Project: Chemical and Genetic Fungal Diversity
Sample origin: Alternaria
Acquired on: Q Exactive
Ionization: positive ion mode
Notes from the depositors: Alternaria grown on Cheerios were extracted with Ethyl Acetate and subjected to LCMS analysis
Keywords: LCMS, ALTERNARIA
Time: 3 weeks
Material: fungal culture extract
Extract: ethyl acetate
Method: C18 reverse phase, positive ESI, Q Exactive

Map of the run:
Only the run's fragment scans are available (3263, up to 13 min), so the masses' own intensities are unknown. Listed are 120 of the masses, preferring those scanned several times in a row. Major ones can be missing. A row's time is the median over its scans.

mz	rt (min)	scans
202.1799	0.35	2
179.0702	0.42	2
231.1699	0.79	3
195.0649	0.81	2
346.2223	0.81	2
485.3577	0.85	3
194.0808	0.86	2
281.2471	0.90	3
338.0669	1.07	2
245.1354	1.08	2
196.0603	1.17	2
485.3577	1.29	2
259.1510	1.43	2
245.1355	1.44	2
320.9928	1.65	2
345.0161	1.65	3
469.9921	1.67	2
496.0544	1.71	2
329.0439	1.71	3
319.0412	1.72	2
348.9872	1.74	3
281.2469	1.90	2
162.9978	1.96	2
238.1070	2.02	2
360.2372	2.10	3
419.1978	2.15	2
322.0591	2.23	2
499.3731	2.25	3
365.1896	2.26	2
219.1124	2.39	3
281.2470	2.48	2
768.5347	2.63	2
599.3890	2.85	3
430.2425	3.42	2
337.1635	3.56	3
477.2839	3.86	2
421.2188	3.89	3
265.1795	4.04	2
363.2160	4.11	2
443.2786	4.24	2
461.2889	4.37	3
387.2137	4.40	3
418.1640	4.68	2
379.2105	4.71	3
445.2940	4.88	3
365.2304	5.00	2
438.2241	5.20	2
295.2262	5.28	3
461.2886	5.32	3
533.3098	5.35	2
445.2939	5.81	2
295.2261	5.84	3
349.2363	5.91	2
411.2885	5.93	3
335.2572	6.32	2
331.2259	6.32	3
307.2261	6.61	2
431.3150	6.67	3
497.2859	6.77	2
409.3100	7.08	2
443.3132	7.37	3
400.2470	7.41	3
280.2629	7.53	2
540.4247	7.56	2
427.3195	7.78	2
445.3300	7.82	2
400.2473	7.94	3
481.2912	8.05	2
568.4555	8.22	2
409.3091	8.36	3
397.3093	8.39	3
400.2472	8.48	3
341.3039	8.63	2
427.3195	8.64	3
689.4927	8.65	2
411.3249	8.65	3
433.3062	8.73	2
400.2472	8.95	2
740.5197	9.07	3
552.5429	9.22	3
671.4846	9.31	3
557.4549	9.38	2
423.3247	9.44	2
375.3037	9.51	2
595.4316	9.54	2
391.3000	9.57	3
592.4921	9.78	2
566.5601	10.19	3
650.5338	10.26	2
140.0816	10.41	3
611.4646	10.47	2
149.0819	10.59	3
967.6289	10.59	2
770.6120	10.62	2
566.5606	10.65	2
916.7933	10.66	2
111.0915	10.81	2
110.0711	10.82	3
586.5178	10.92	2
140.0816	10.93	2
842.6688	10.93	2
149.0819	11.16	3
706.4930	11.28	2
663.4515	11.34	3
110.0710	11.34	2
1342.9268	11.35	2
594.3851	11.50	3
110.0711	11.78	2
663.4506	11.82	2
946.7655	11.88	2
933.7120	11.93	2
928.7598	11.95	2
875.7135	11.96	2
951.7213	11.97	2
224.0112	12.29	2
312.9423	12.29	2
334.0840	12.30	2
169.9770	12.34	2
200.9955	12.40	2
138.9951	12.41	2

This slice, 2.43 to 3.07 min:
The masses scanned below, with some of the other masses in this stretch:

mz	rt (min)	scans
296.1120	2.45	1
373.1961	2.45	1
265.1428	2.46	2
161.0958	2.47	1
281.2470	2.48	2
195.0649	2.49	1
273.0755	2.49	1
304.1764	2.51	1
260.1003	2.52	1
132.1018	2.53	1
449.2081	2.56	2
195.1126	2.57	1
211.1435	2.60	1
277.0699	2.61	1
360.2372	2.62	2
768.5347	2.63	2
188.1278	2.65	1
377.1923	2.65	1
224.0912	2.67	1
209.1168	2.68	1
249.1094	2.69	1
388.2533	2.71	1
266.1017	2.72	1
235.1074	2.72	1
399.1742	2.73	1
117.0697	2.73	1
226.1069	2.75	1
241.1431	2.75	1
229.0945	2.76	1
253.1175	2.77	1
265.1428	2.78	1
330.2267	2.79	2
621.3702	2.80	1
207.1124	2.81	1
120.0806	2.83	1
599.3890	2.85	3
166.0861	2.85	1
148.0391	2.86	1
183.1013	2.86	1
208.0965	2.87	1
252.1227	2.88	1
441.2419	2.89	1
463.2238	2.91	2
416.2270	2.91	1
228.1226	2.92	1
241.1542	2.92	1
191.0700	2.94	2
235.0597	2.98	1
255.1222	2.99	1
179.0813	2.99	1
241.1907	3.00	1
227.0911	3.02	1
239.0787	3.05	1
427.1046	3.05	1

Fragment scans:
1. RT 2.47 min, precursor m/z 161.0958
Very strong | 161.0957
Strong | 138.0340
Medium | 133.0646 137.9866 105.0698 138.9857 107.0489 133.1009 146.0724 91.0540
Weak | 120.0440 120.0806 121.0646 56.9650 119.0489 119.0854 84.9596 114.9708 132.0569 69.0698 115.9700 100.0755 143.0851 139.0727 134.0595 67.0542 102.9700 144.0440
Neutral losses: CO to 133.1009, C2H4 to 133.0646, C2H2O to 119.0854, C3H6 to 119.0489. Low-mass fragments fit 143.0851 C11H11+, 133.1009 C10H13+, 121.0646 C8H9O+, 120.0806 C8H10N+, 119.0854 C9H11+, 107.0489 C7H7O+, 105.0698 C8H9+, 91.0540 C7H7+, 69.0698 C5H9+, 67.0542 C5H7+.

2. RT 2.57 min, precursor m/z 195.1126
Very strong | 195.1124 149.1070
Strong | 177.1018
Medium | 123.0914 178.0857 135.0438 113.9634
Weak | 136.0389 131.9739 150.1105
Ion formula C10H15N2O2+; adduct and structure open.
Ranked candidates for C10H14N2O2 [M+H]+:
- 3-ethyl-4-(1H-imidazol-5-ylmethyl)oxolan-2-one, CCC1C(=O)OCC1Cc1cnc[nH]1 0.11
- Laccarin, CC(O)=C1C(O)=NC2C1=NCCC2C 0.07
- 3-(4,5,6,7-tetrahydro-1H-benzimidazol-2-yl)propanoic acid, O=C(O)CCc1nc2c([nH]1)CCCC2 0.04
- something else 0.78
Peak formulas, by exact mass:
- m/z 195.1124 C10H15N2O2+ precursor
- m/z 178.0857 C10H12NO2+
- m/z 177.1018 C10H13N2O+
- m/z 149.1070 C9H13N2+
- m/z 136.0389 C7H6NO2+
- m/z 135.0438 C8H7O2+
- m/z 123.0914 C7H11N2+

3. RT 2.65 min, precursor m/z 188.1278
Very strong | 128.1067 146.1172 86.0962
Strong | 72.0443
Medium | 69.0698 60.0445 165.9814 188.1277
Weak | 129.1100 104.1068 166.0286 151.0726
Likely formula C9H17NO3 ([M+H]+, ion C9H18NO3+). Likely class: Carboxylic acids and derivatives.
Ranked candidates for C9H17NO3 [M+H]+:
- 5-acetamidopentyl acetate, CC(=O)NCCCCCOC(C)=O 0.28
- something else 0.72
Peak formulas, by exact mass:
- m/z 188.1277 C9H18NO3+ precursor
- m/z 146.1172 C7H16NO2+
- m/z 128.1067 C7H14NO+
- m/z 104.1068 C5H14NO+
- m/z 86.0962 C5H12N+
- m/z 72.0443 C3H6NO+
- m/z 69.0698 C5H9+
- m/z 60.0445 C2H6NO+

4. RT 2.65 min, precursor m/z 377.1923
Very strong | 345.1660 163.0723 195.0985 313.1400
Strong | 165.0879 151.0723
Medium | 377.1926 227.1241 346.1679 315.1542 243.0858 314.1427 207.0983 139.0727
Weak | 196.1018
Neutral losses: CH4O to 345.1660. Formula candidates: C19H30NaO6+, score 0.14.

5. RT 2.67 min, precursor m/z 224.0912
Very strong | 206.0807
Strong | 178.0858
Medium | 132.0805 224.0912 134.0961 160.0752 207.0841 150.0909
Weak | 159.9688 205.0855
Likely formula C11H13NO4 ([M+H]+, ion C11H14NO4+).
Peak formulas, by exact mass:
- m/z 224.0912 C11H14NO4+ precursor
- m/z 206.0807 C11H12NO3+
- m/z 178.0858 C10H12NO2+
- m/z 160.0752 C10H10NO+
- m/z 150.0909 C9H12NO+
- m/z 134.0961 C9H12N+
- m/z 132.0805 C9H10N+

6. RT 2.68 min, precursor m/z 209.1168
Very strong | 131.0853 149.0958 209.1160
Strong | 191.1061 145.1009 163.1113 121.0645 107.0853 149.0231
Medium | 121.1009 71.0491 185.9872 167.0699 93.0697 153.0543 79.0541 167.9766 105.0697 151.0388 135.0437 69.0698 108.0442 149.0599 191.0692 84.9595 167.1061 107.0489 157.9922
Ion formula C12H17O3+; adduct and structure open.
Peak formulas, by exact mass:
- m/z 209.1160 C12H17O3+ precursor
- m/z 191.1061 C12H15O2+
- m/z 167.1061 C10H15O2+
- m/z 167.0699 C9H11O3+
- m/z 163.1113 C11H15O+
- m/z 153.0543 C8H9O3+
- m/z 151.0388 C8H7O3+
- m/z 149.0958 C10H13O+
- m/z 149.0599 C9H9O2+
- m/z 145.1009 C11H13+
- m/z 135.0437 C8H7O2+
- m/z 131.0853 C10H11+
- m/z 121.0645 C8H9O+
- m/z 107.0853 C8H11+
- m/z 107.0489 C7H7O+
- m/z 105.0697 C8H9+
- m/z 93.0697 C7H9+
- m/z 79.0541 C6H7+
- m/z 71.0491 C4H7O+
- m/z 69.0698 C5H9+

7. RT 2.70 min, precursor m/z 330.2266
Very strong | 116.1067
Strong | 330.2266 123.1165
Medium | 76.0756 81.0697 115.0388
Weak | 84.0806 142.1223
Likely formula C17H31NO5 ([M+H]+, ion C17H32NO5+). Likely class: Fatty Acyls.
Ranked candidates for C17H31NO5 [M+H]+:
- COCCN1C(C)(C)CC(OC(=O)CCCC(=O)O)CC1(C)C (in silico) 0.09
- COCCN1C(C)(C)CC(OC(=O)CCC(=O)OC)CC1(C)C (in silico) 0.06
- something else 0.85
Peak formulas, by exact mass:
- m/z 330.2266 C17H32NO5+ precursor
- m/z 142.1223 C8H16NO+
- m/z 123.1165 C9H15+
- m/z 116.1067 C6H14NO+
- m/z 115.0388 C5H7O3+
- m/z 84.0806 C5H10N+
- m/z 81.0697 C6H9+
- m/z 76.0756 C3H10NO+

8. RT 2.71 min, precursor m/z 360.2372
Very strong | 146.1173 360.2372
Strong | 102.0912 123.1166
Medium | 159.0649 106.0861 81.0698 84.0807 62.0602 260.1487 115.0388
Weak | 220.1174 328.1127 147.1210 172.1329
Likely formula C18H33NO6 ([M+H]+, ion C18H34NO6+).
Ranked candidates for C18H33NO6 [M+H]+:
- COC(=O)CCC(=O)OC1CC(C)(C)N(OCC(C)(C)O)C(C)(C)C1 0.04
- CC(C)(O)CON1C(C)(C)CC(OC(=O)CCCC(=O)O)CC1(C)C 0.03
- CC1(C)CC(O)CC(C)(C)N1CCOCCOC(=O)CCCC(=O)O (in silico) 0.03
- something else 0.90
Peak formulas, by exact mass:
- m/z 360.2372 C18H34NO6+ precursor
- m/z 260.1487 C12H22NO5+
- m/z 220.1174 C9H18NO5+
- m/z 172.1329 C9H18NO2+
- m/z 159.0649 C7H11O4+
- m/z 146.1173 C7H16NO2+
- m/z 123.1166 C9H15+
- m/z 115.0388 C5H7O3+
- m/z 106.0861 C4H12NO2+
- m/z 102.0912 C5H12NO+
- m/z 84.0807 C5H10N+
- m/z 81.0698 C6H9+
- m/z 62.0602 C2H8NO+

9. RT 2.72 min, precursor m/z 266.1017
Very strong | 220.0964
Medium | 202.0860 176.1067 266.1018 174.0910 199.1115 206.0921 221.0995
Likely formula C13H15NO5 ([M+H]+, ion C13H16NO5+).
Ranked candidates for C13H15NO5 [M+H]+:
- CC1(C)CC(=O)C2=C(C1)NC=C(C(=O)O)C2C(=O)O 0.13
- something else 0.87
Peak formulas, by exact mass:
- m/z 266.1018 C13H16NO5+ precursor
- m/z 220.0964 C12H14NO3+
- m/z 202.0860 C12H12NO2+
- m/z 176.1067 C11H14NO+
- m/z 174.0910 C11H12NO+

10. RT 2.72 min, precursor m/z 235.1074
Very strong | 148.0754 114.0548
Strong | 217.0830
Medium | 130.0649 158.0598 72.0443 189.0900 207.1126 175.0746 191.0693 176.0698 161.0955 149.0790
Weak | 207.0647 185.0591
Ion formula C12H15N2O3+; adduct and structure open.
Peak formulas, by exact mass:
- m/z 207.1126 C11H15N2O2+
- m/z 191.0693 C11H11O3+
- m/z 176.0698 C10H10NO2+
- m/z 175.0746 C11H11O2+
- m/z 161.0955 C11H13O+
- m/z 158.0598 C10H8NO+
- m/z 148.0754 C9H10NO+
- m/z 130.0649 C9H8N+
- m/z 114.0548 C5H8NO2+
- m/z 72.0443 C3H6NO+

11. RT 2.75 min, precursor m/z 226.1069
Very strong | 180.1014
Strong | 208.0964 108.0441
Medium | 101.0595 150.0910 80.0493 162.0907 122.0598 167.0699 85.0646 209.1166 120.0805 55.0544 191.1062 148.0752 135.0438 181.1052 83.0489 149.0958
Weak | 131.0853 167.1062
Likely formula C11H15NO4 ([M+H]+, ion C11H16NO4+).
Ranked candidates for C11H15NO4 [M+H]+:
- 5-[2-formyl-5-(hydroxymethyl)pyrrol-1-yl]pentanoic acid, O=Cc1ccc(CO)n1CCCCC(=O)O (in silico) 0.11
- something else 0.89
Peak formulas, by exact mass:
- m/z 208.0964 C11H14NO3+
- m/z 180.1014 C10H14NO2+
- m/z 167.1062 C10H15O2+
- m/z 167.0699 C9H11O3+
- m/z 162.0907 C10H12NO+
- m/z 150.0910 C9H12NO+
- m/z 149.0958 C10H13O+
- m/z 148.0752 C9H10NO+
- m/z 135.0438 C8H7O2+
- m/z 131.0853 C10H11+
- m/z 122.0598 C7H8NO+
- m/z 120.0805 C8H10N+
- m/z 108.0441 C6H6NO+
- m/z 101.0595 C5H9O2+
- m/z 85.0646 C5H9O+
- m/z 83.0489 C5H7O+
- m/z 80.0493 C5H6N+
- m/z 55.0544 C4H7+

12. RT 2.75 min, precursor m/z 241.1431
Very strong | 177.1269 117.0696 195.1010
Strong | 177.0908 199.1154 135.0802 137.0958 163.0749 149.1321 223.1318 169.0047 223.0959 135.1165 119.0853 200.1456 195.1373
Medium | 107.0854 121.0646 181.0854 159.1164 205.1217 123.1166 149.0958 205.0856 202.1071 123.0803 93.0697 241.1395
Likely formula C13H20O4 ([M+H]+, ion C13H21O4+).
Peak formulas, by exact mass:
- m/z 223.1318 C13H19O3+
- m/z 205.1217 C13H17O2+
- m/z 195.1373 C12H19O2+
- m/z 195.1010 C11H15O3+
- m/z 181.0854 C10H13O3+
- m/z 177.1269 C12H17O+
- m/z 177.0908 C11H13O2+
- m/z 163.0749 C10H11O2+
- m/z 159.1164 C12H15+
- m/z 149.1321 C11H17+
- m/z 149.0958 C10H13O+
- m/z 137.0958 C9H13O+
- m/z 135.1165 C10H15+
- m/z 135.0802 C9H11O+
- m/z 123.1166 C9H15+
- m/z 123.0803 C8H11O+
- m/z 121.0646 C8H9O+
- m/z 119.0853 C9H11+
- m/z 117.0696 C9H9+
- m/z 107.0854 C8H11+
- m/z 93.0697 C7H9+

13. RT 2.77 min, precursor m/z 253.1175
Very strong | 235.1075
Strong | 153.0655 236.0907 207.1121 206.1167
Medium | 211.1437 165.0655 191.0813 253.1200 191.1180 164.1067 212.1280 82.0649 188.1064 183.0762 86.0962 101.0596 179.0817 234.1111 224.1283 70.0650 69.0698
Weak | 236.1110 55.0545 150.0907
Ion formula C12H17N2O4+; adduct and structure open.
Peak formulas, by exact mass:
- m/z 253.1200 C12H17N2O4+ precursor
- m/z 236.0907 C12H14NO4+
- m/z 235.1075 C12H15N2O3+
- m/z 207.1121 C11H15N2O2+
- m/z 191.1180 C11H15N2O+
- m/z 191.0813 C10H11N2O2+
- m/z 183.0762 C8H11N2O3+
- m/z 179.0817 C9H11N2O2+
- m/z 165.0655 C8H9N2O2+
- m/z 164.1067 C10H14NO+
- m/z 153.0655 C7H9N2O2+
- m/z 150.0907 C9H12NO+
- m/z 101.0596 C5H9O2+
- m/z 86.0962 C5H12N+
- m/z 82.0649 C5H8N+
- m/z 70.0650 C4H8N+
- m/z 69.0698 C5H9+
- m/z 55.0545 C4H7+

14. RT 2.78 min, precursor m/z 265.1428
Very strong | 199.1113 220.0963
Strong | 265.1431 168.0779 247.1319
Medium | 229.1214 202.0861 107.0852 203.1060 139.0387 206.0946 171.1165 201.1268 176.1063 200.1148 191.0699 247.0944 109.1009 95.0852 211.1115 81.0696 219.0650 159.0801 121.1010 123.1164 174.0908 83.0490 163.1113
Ion formula C15H21O4+; adduct and structure open.
Ranked candidates for C15H20O4 [M+H]+:
- Cc1cc2c(c(C)c1CCO)C(=O)C(C)(CO)C2O 0.14
- Phomadecalin F, CC1CC(=O)C=C2C=CC(=C(CO)CO)C(O)C21C 0.04
- C=C(CO)C1(O)CC2(C)C(=CC1=O)C=CC(O)C2C 0.03
- something else 0.79
Peak formulas, by exact mass:
- m/z 265.1431 C15H21O4+ precursor
- m/z 247.1319 C15H19O3+
- m/z 229.1214 C15H17O2+
- m/z 211.1115 C15H15O+
- m/z 203.1060 C13H15O2+
- m/z 201.1268 C14H17O+
- m/z 199.1113 C14H15O+
- m/z 191.0699 C11H11O3+
- m/z 171.1165 C13H15+
- m/z 168.0779 C9H12O3+•
- m/z 163.1113 C11H15O+
- m/z 159.0801 C11H11O+
- m/z 139.0387 C7H7O3+
- m/z 123.1164 C9H15+
- m/z 109.1009 C8H13+
- m/z 107.0852 C8H11+
- m/z 95.0852 C7H11+
- m/z 83.0490 C5H7O+
- m/z 81.0696 C6H9+

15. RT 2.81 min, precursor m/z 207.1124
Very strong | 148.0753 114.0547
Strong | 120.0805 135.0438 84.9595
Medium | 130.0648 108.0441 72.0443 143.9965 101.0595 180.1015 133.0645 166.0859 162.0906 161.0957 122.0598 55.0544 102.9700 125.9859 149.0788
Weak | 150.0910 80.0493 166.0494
Likely N-Acetylkynuramine, CC(=O)NCCC(=O)c1ccccc1N (C11H14N2O2, [M+H]+).
Ranked candidates for C11H14N2O2 [M+H]+:
- N-Acetylkynuramine, CC(=O)NCCC(=O)c1ccccc1N 0.72
- something else 0.28
Peak formulas, by exact mass:
- m/z 180.1015 C10H14NO2+
- m/z 166.0859 C9H12NO2+
- m/z 162.0906 C10H12NO+
- m/z 150.0910 C9H12NO+ from *CCC(=O)c1ccccc1N
- m/z 148.0753 C9H10NO+ from *CCC(=O)c1ccccc1N
- m/z 135.0438 C8H7O2+
- m/z 133.0645 C9H9O+
- m/z 130.0648 C9H8N+
- m/z 122.0598 C7H8NO+ from *C(=O)c1ccccc1N
- m/z 120.0805 C8H10N+
- m/z 114.0547 C5H8NO2+ from *C(=O)CCNC(C)=O
- m/z 108.0441 C6H6NO+
- m/z 101.0595 C5H9O2+
- m/z 80.0493 C5H6N+
- m/z 72.0443 C3H6NO+
- m/z 55.0544 C4H7+

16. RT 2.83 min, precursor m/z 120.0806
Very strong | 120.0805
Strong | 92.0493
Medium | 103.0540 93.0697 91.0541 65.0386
Ion formula C8H10N+; adduct and structure open. May be an in-source fragment.
Peak formulas, by exact mass:
- m/z 120.0805 C8H10N+ precursor
- m/z 103.0540 C8H7+
- m/z 93.0697 C7H9+
- m/z 92.0493 C6H6N+
- m/z 91.0541 C7H7+
- m/z 65.0386 C5H5+

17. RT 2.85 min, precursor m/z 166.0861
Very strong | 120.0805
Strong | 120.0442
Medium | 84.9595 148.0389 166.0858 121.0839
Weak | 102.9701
Ion formula C9H12NO2+; adduct and structure open. Likely class: Carboxylic acids and derivatives. May be an in-source fragment.
Peak formulas, by exact mass:
- m/z 166.0858 C9H12NO2+ precursor
- m/z 120.0805 C8H10N+
- m/z 120.0442 C7H6NO+

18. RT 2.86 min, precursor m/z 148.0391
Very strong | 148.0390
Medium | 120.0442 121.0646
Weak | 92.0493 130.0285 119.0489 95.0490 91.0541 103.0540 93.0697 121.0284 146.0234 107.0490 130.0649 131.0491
Ion formula C8H6NO2+; adduct and structure open.
Ranked candidates for C8H5NO2 [M+H]+:
- Isatin, O=C1C(O)=Nc2ccccc21 0.22
- Phthalimide, O=C1N=C(O)c2ccccc21 0.09
- something else 0.69
Peak formulas, by exact mass:
- m/z 148.0390 C8H6NO2+ precursor
- m/z 121.0284 C7H5O2+
- m/z 120.0442 C7H6NO+
- m/z 92.0493 C6H6N+

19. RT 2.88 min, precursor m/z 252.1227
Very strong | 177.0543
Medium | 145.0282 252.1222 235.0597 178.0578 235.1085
Ion formula C13H18NO4+; adduct and structure open. Likely class: Cinnamic acids and derivatives.
Peak formulas, by exact mass:
- m/z 252.1222 C13H18NO4+ precursor
- m/z 177.0543 C10H9O3+

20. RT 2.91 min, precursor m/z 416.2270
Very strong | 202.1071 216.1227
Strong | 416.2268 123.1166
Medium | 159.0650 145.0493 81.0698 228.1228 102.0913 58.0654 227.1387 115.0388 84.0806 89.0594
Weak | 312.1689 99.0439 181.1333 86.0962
Likely formula C20H33NO8 ([M+H]+, ion C20H34NO8+).
Peak formulas, by exact mass:
- m/z 416.2268 C20H34NO8+ precursor
- m/z 228.1228 C11H18NO4+
- m/z 216.1227 C10H18NO4+
- m/z 202.1071 C9H16NO4+
- m/z 159.0650 C7H11O4+
- m/z 145.0493 C6H9O4+
- m/z 123.1166 C9H15+
- m/z 115.0388 C5H7O3+
- m/z 102.0913 C5H12NO+
- m/z 99.0439 C5H7O2+
- m/z 89.0594 C4H9O2+
- m/z 86.0962 C5H12N+
- m/z 84.0806 C5H10N+
- m/z 81.0698 C6H9+
- m/z 58.0654 C3H8N+

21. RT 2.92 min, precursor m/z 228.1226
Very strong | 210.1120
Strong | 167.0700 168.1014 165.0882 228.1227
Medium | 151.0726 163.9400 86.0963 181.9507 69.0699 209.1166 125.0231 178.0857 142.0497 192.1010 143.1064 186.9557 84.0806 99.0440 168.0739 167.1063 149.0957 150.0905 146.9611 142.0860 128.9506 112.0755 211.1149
Likely formula C11H17NO4 ([M+H]+, ion C11H18NO4+).
Peak formulas, by exact mass:
- m/z 228.1227 C11H18NO4+ precursor
- m/z 210.1120 C11H16NO3+
- m/z 192.1010 C11H14NO2+
- m/z 178.0857 C10H12NO2+
- m/z 168.1014 C9H14NO2+
- m/z 167.1063 C10H15O2+
- m/z 167.0700 C9H11O3+
- m/z 150.0905 C9H12NO+
- m/z 149.0957 C10H13O+
- m/z 143.1064 C8H15O2+
- m/z 142.0860 C7H12NO2+
- m/z 142.0497 C6H8NO3+
- m/z 125.0231 C6H5O3+
- m/z 112.0755 C6H10NO+
- m/z 99.0440 C5H7O2+
- m/z 86.0963 C5H12N+
- m/z 84.0806 C5H10N+
- m/z 69.0699 C5H9+

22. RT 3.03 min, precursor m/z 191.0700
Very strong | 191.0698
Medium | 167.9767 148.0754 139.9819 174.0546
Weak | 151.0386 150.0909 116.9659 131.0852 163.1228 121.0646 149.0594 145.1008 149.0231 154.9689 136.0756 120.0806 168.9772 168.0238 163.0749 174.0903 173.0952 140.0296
Best ion formula, uncertain: C11H11O3+. A better scan would help confirm this.

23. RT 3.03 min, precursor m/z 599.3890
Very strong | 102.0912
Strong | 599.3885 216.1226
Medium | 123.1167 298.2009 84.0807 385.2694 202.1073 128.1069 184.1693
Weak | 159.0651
Formula candidates: C31H55N2O9+, score 0.81. Assuming C31H55N2O9+: fragment formulas: 385.2694 C20H37N2O5+, 298.2009 C16H28NO4+, 216.1226 C10H18NO4+, 202.1073 C9H16NO4+, 184.1693 C11H22NO+, 159.0651 C7H11O4+, 128.1069 C7H14NO+, 123.1167 C9H15+, 102.0912 C5H12NO+, 84.0807 C5H10N+.

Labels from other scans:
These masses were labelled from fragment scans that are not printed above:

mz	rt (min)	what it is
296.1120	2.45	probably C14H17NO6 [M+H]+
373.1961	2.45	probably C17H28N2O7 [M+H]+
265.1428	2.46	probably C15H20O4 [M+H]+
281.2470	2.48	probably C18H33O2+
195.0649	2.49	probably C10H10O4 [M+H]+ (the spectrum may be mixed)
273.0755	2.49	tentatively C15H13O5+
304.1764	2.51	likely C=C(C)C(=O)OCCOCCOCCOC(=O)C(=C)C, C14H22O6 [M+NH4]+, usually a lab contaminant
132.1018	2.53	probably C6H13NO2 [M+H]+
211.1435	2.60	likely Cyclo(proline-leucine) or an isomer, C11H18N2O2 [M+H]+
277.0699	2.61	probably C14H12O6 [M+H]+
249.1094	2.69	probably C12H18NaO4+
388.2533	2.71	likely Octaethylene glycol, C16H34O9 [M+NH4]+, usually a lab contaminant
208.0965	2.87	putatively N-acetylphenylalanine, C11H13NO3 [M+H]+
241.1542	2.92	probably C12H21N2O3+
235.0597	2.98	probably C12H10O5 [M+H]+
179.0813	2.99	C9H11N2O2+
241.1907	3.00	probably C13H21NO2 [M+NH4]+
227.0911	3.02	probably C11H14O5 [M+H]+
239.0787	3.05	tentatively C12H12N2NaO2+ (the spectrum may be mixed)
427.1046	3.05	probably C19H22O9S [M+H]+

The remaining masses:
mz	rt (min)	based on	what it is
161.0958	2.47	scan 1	unknown
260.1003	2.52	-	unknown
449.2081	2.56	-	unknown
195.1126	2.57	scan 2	C10H15N2O2+
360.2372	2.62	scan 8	probably C18H33NO6 [M+H]+
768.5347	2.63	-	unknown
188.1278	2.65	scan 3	probably C9H17NO3 [M+H]+
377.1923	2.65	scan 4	unknown
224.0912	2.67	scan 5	probably C11H13NO4 [M+H]+
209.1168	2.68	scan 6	C12H17O3+
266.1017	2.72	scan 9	probably C13H15NO5 [M+H]+
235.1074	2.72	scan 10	C12H15N2O3+
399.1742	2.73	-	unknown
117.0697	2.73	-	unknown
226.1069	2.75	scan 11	probably C11H15NO4 [M+H]+
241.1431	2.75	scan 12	probably C13H20O4 [M+H]+
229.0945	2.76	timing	probably [M+Na]+ of the molecule that gives 207.1124 (likely N-Acetylkynuramine)
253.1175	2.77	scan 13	C12H17N2O4+
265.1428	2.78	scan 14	C15H21O4+
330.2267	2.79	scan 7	probably C17H31NO5 [M+H]+
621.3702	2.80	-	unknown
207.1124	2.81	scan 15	likely N-Acetylkynuramine, C11H14N2O2 [M+H]+
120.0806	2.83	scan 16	C8H10N+
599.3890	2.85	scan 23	unknown
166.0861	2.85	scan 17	C9H12NO2+
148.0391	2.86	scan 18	C8H6NO2+
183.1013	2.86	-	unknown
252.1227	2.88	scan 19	C13H18NO4+
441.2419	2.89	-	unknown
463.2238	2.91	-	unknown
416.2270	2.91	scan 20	probably C20H33NO8 [M+H]+
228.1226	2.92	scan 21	probably C11H17NO4 [M+H]+
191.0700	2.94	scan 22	tentatively C11H11O3+
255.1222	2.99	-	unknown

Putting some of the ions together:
- At 2.81 min, 2 masses probably come from one molecule, likely N-Acetylkynuramine (C11H14N2O2): 207.1124 [M+H]+ and 229.0945 [M+Na]+.